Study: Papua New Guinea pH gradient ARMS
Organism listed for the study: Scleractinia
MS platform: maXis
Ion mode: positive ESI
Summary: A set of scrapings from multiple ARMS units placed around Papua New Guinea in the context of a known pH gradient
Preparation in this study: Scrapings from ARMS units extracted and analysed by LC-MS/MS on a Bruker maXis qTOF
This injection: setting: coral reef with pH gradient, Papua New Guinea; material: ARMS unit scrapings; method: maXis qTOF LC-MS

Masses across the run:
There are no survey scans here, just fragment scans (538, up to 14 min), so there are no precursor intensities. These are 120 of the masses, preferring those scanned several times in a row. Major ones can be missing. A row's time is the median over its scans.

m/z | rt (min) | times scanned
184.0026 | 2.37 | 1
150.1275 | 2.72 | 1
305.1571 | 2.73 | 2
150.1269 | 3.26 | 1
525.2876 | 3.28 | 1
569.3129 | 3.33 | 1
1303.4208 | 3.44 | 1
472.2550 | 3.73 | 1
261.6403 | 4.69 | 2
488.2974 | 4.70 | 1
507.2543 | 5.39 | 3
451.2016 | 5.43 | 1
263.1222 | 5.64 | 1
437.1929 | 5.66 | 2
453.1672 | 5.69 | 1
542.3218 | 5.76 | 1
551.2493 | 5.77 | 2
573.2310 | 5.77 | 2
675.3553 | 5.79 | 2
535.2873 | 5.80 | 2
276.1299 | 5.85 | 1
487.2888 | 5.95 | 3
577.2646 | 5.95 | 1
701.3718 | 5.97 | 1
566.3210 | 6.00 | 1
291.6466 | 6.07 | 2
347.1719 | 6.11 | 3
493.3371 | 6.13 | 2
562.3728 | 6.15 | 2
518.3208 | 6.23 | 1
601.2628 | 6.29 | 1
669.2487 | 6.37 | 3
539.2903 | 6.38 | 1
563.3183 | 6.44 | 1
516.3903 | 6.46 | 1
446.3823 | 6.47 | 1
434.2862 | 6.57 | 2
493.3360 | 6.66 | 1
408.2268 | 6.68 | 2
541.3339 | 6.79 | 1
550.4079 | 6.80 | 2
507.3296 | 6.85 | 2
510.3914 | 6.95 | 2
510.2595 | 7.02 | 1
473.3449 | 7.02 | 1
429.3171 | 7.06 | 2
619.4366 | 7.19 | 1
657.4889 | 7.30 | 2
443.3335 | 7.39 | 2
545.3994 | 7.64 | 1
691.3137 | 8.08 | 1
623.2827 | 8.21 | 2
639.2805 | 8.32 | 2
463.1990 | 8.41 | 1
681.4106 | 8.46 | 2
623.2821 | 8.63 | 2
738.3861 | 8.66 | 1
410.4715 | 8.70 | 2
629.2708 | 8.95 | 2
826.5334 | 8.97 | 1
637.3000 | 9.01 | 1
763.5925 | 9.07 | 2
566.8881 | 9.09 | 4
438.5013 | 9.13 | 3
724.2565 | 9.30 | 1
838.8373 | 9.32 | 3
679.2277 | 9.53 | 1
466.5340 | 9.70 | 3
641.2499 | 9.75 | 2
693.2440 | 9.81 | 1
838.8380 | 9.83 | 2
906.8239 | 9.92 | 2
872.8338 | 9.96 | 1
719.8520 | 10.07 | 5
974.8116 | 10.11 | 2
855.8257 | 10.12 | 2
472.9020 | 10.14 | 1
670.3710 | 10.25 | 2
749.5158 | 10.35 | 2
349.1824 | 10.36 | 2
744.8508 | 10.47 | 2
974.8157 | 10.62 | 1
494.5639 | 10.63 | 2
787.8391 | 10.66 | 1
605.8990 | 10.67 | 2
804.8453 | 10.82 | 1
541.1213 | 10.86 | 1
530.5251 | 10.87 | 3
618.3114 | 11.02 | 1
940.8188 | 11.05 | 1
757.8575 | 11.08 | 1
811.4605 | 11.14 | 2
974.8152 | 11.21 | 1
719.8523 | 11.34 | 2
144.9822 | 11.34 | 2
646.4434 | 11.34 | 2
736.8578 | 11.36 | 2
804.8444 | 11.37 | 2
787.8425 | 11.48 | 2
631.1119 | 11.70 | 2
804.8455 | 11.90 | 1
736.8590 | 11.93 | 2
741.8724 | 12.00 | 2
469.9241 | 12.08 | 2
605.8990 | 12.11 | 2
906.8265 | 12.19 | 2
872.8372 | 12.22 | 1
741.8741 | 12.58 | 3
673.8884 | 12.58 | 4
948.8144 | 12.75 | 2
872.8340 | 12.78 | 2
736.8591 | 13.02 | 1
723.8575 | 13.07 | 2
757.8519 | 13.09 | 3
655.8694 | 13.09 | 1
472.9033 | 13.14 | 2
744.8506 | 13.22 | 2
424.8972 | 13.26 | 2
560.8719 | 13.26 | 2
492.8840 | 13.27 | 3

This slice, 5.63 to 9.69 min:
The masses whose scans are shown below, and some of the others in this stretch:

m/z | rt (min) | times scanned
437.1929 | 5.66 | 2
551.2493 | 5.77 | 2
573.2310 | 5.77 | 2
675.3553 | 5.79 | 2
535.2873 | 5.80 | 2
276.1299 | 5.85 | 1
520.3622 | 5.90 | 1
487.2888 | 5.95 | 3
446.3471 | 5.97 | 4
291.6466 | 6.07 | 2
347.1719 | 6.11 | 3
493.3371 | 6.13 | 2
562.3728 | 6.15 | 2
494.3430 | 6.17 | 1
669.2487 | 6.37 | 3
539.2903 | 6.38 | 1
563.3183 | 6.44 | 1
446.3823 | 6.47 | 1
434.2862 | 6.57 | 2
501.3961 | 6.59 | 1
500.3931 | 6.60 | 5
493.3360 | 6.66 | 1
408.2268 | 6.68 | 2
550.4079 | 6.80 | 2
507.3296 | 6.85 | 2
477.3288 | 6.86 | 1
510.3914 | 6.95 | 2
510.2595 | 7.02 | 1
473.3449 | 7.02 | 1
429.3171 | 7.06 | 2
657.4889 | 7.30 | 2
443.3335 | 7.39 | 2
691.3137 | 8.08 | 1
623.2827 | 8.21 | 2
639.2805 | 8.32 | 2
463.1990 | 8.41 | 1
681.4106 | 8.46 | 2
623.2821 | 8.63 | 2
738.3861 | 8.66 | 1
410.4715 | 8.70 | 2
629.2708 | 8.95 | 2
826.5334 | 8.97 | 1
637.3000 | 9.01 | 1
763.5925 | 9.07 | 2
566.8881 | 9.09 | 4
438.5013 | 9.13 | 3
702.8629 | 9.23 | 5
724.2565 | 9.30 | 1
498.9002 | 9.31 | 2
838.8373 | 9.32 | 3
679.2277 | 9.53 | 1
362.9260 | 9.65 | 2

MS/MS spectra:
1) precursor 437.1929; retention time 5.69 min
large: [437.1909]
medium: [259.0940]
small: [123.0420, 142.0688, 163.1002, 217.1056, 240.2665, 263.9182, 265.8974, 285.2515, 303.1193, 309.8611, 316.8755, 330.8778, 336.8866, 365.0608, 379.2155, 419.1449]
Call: Tentative composition C24H30NaO6+. Another ion of the same compound would help confirm this. Some main peaks are unassigned, so the spectrum may be mixed.

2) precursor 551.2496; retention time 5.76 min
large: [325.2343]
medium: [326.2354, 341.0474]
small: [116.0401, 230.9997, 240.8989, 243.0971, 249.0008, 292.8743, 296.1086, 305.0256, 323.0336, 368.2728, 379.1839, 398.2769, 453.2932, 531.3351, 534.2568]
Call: Tentatively the lipid SQMG 14:0 (C23H44O11S, [M+Na]+). This scan alone may not settle the call. Estimated probability 0.66.
Fragment ions:
341.0474: C9H18NaO10S+

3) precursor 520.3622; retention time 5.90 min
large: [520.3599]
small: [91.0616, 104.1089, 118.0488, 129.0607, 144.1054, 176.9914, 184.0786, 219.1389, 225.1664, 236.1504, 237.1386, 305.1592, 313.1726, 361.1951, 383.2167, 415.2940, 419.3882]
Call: Tentative composition C30H50NO6+. Another ion of the same compound would help confirm this.

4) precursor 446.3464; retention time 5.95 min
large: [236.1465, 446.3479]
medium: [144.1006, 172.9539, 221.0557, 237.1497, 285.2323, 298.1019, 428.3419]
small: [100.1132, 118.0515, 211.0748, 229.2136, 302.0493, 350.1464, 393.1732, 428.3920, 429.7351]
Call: Tentative composition C24H48NO6+.

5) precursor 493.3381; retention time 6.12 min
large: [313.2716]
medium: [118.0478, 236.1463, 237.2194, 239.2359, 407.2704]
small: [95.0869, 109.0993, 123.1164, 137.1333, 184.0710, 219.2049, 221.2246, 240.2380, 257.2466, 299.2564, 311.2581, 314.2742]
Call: Tentative composition C25H49O9+. Estimated probability 0.81.
Fragment ions:
313.2716: C19H37O3+ (loss of C6H12O6)
311.2581: C19H35O3+ (loss of C6H14O6)
299.2564: C18H35O3+ (loss of C7H14O6)
257.2466: C16H33O2+
239.2359: C16H31O+
237.2194: C16H29O+
221.2246: C16H29+
137.1333: C10H17+
123.1164: C9H15+
109.0993: C8H13+
95.0869: C7H11+

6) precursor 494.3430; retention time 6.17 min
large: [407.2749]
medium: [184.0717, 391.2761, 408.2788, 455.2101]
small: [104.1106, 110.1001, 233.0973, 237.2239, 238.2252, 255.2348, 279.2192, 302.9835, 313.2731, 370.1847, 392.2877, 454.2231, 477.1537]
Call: Tentative composition C25H49O9+. What was isolated is the M+1 isotope of that ion. Estimated probability 0.76.

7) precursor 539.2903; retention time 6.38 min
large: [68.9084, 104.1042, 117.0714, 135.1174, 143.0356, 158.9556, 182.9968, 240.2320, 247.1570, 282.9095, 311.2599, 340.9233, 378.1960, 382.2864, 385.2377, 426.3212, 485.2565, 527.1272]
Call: Tentative composition C25H47O10S+. Another ion of the same compound would help confirm this.

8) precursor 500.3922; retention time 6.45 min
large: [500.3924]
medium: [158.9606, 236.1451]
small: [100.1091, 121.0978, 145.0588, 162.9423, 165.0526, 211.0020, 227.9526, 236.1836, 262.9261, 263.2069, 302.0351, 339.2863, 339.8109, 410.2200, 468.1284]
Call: Tentative composition C28H54NO6+. This scan alone may not settle the call.

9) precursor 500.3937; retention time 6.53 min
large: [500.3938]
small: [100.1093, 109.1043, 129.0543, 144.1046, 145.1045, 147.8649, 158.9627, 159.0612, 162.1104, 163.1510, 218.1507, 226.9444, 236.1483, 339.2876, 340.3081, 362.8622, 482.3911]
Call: Tentative composition C28H54NO6+.

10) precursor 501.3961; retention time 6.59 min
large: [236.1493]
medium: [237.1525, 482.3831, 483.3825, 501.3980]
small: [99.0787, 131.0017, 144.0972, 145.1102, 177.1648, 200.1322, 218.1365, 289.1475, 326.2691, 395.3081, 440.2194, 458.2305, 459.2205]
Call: Tentative composition C28H54NO6+. What was isolated is the M+1 isotope of that ion. Estimated probability 0.50.

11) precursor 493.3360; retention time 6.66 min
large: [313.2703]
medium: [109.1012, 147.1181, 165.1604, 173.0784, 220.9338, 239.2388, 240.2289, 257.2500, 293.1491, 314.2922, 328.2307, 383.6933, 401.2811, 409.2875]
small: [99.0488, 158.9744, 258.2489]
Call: Tentative composition C25H49O9+. This scan alone may not settle the call. Some main peaks are unassigned, so the spectrum may be mixed.

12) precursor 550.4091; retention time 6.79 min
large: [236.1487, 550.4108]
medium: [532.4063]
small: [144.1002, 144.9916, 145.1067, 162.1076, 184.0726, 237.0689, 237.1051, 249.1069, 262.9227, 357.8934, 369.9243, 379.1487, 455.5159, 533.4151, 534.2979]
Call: Tentative composition C32H56NO6+.

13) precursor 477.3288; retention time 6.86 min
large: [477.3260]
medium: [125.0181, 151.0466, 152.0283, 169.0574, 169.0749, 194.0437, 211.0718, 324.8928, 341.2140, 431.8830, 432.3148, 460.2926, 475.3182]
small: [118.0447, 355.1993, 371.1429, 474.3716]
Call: Tentative composition C25H46N2NaO5+. Another ion of the same compound would help confirm this. Estimated probability 0.75.
Fragment ions:
477.3260: precursor
169.0574: C5H10N2NaO3+
151.0466: C5H8N2NaO2+

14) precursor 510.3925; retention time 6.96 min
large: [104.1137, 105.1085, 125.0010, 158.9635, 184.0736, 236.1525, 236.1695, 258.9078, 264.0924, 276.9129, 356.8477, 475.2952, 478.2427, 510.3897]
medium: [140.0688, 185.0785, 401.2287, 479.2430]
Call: Tentative composition C26H57NO6P+.

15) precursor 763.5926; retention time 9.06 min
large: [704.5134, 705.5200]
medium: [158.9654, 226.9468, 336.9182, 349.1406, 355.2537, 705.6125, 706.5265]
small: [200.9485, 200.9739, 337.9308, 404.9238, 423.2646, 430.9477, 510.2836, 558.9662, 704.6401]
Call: Tentative composition C41H84N2O8P+. This scan alone may not settle the call.

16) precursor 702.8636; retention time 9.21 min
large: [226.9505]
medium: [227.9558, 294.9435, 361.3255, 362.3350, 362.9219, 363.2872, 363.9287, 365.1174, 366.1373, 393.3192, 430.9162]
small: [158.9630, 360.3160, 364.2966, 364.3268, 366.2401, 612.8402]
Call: Reads as salt cluster ion. This scan alone may not settle the call. Estimated probability 0.76.

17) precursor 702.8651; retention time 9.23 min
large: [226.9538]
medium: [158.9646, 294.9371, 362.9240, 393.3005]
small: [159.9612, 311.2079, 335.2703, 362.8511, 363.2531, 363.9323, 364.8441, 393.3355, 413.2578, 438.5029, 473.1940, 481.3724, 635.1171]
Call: Reads as salt cluster ion. This scan alone may not settle the call. Estimated probability 0.74.

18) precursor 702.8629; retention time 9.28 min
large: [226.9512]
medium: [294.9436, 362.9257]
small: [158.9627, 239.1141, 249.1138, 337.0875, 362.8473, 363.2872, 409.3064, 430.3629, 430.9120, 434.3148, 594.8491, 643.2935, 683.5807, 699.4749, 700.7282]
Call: Reads as salt cluster ion. This scan alone may not settle the call. Estimated probability 0.76.

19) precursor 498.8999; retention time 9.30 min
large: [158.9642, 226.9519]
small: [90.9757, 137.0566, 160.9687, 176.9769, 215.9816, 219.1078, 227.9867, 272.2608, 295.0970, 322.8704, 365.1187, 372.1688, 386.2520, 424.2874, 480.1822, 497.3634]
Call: Reads as salt cluster ion. Estimated probability 0.80.

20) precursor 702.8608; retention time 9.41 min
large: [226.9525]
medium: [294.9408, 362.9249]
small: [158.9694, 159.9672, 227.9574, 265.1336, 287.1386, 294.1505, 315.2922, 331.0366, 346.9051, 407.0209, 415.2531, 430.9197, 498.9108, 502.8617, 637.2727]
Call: Reads as salt cluster ion. This scan alone may not settle the call. Estimated probability 0.80.

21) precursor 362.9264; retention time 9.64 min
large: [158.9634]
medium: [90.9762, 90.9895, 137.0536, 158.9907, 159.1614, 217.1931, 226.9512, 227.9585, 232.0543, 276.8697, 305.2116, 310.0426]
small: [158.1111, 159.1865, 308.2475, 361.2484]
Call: Reads as salt cluster ion. This scan alone may not settle the call. Estimated probability 0.77.

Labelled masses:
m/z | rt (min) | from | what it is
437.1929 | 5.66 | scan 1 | tentatively C24H30NaO6+ (the spectrum may be mixed)
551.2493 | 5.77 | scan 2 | tentatively SQMG 14:0, C23H44O11S [M+Na]+
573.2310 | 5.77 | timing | probably [M+2Na-H]+ of the molecule that gives 551.2493 (tentatively SQMG 14:0)
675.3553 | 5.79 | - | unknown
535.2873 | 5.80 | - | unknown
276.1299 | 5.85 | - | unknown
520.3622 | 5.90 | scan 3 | tentatively C30H50NO6+
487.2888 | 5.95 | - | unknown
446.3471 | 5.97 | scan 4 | tentatively C24H48NO6+
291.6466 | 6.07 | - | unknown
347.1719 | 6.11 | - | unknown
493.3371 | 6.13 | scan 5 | tentatively C25H49O9+
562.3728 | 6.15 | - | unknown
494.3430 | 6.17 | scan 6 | perhaps an isotope peak of C25H49O9+
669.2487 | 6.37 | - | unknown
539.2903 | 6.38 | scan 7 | tentatively C25H47O10S+
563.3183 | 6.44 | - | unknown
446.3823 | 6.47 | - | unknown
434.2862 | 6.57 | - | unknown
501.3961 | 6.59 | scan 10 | perhaps an isotope peak of C28H54NO6+
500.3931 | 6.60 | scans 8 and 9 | tentatively C28H54NO6+
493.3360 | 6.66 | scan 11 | tentatively C25H49O9+ (the spectrum may be mixed)
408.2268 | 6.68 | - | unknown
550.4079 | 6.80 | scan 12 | tentatively C32H56NO6+
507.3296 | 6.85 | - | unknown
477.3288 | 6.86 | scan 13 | tentatively C25H46N2NaO5+
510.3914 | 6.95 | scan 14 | tentatively C26H57NO6P+
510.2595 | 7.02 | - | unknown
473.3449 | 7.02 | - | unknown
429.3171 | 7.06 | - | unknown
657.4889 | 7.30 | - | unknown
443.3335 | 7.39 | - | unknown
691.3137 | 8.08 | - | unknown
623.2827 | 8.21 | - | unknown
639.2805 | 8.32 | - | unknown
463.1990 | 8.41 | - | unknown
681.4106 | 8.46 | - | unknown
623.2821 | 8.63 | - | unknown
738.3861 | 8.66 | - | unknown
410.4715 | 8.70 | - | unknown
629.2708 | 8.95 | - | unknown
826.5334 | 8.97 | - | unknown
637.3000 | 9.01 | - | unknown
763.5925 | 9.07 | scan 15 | tentatively C41H84N2O8P+
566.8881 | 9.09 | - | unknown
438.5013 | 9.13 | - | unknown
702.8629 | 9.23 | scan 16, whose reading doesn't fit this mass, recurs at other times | unknown (perhaps background, or a peak's tail)
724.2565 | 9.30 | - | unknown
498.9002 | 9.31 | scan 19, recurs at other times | probably a salt cluster ion (perhaps background, or a peak's tail)
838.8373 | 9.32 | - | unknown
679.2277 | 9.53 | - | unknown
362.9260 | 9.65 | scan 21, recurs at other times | probably a salt cluster ion (perhaps background, or a peak's tail)

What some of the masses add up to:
- At 5.77 min, 2 masses probably come from one molecule, tentatively SQMG 14:0 (C23H44O11S): 551.2493 [M+Na]+ and 573.2310 [M+2Na-H]+.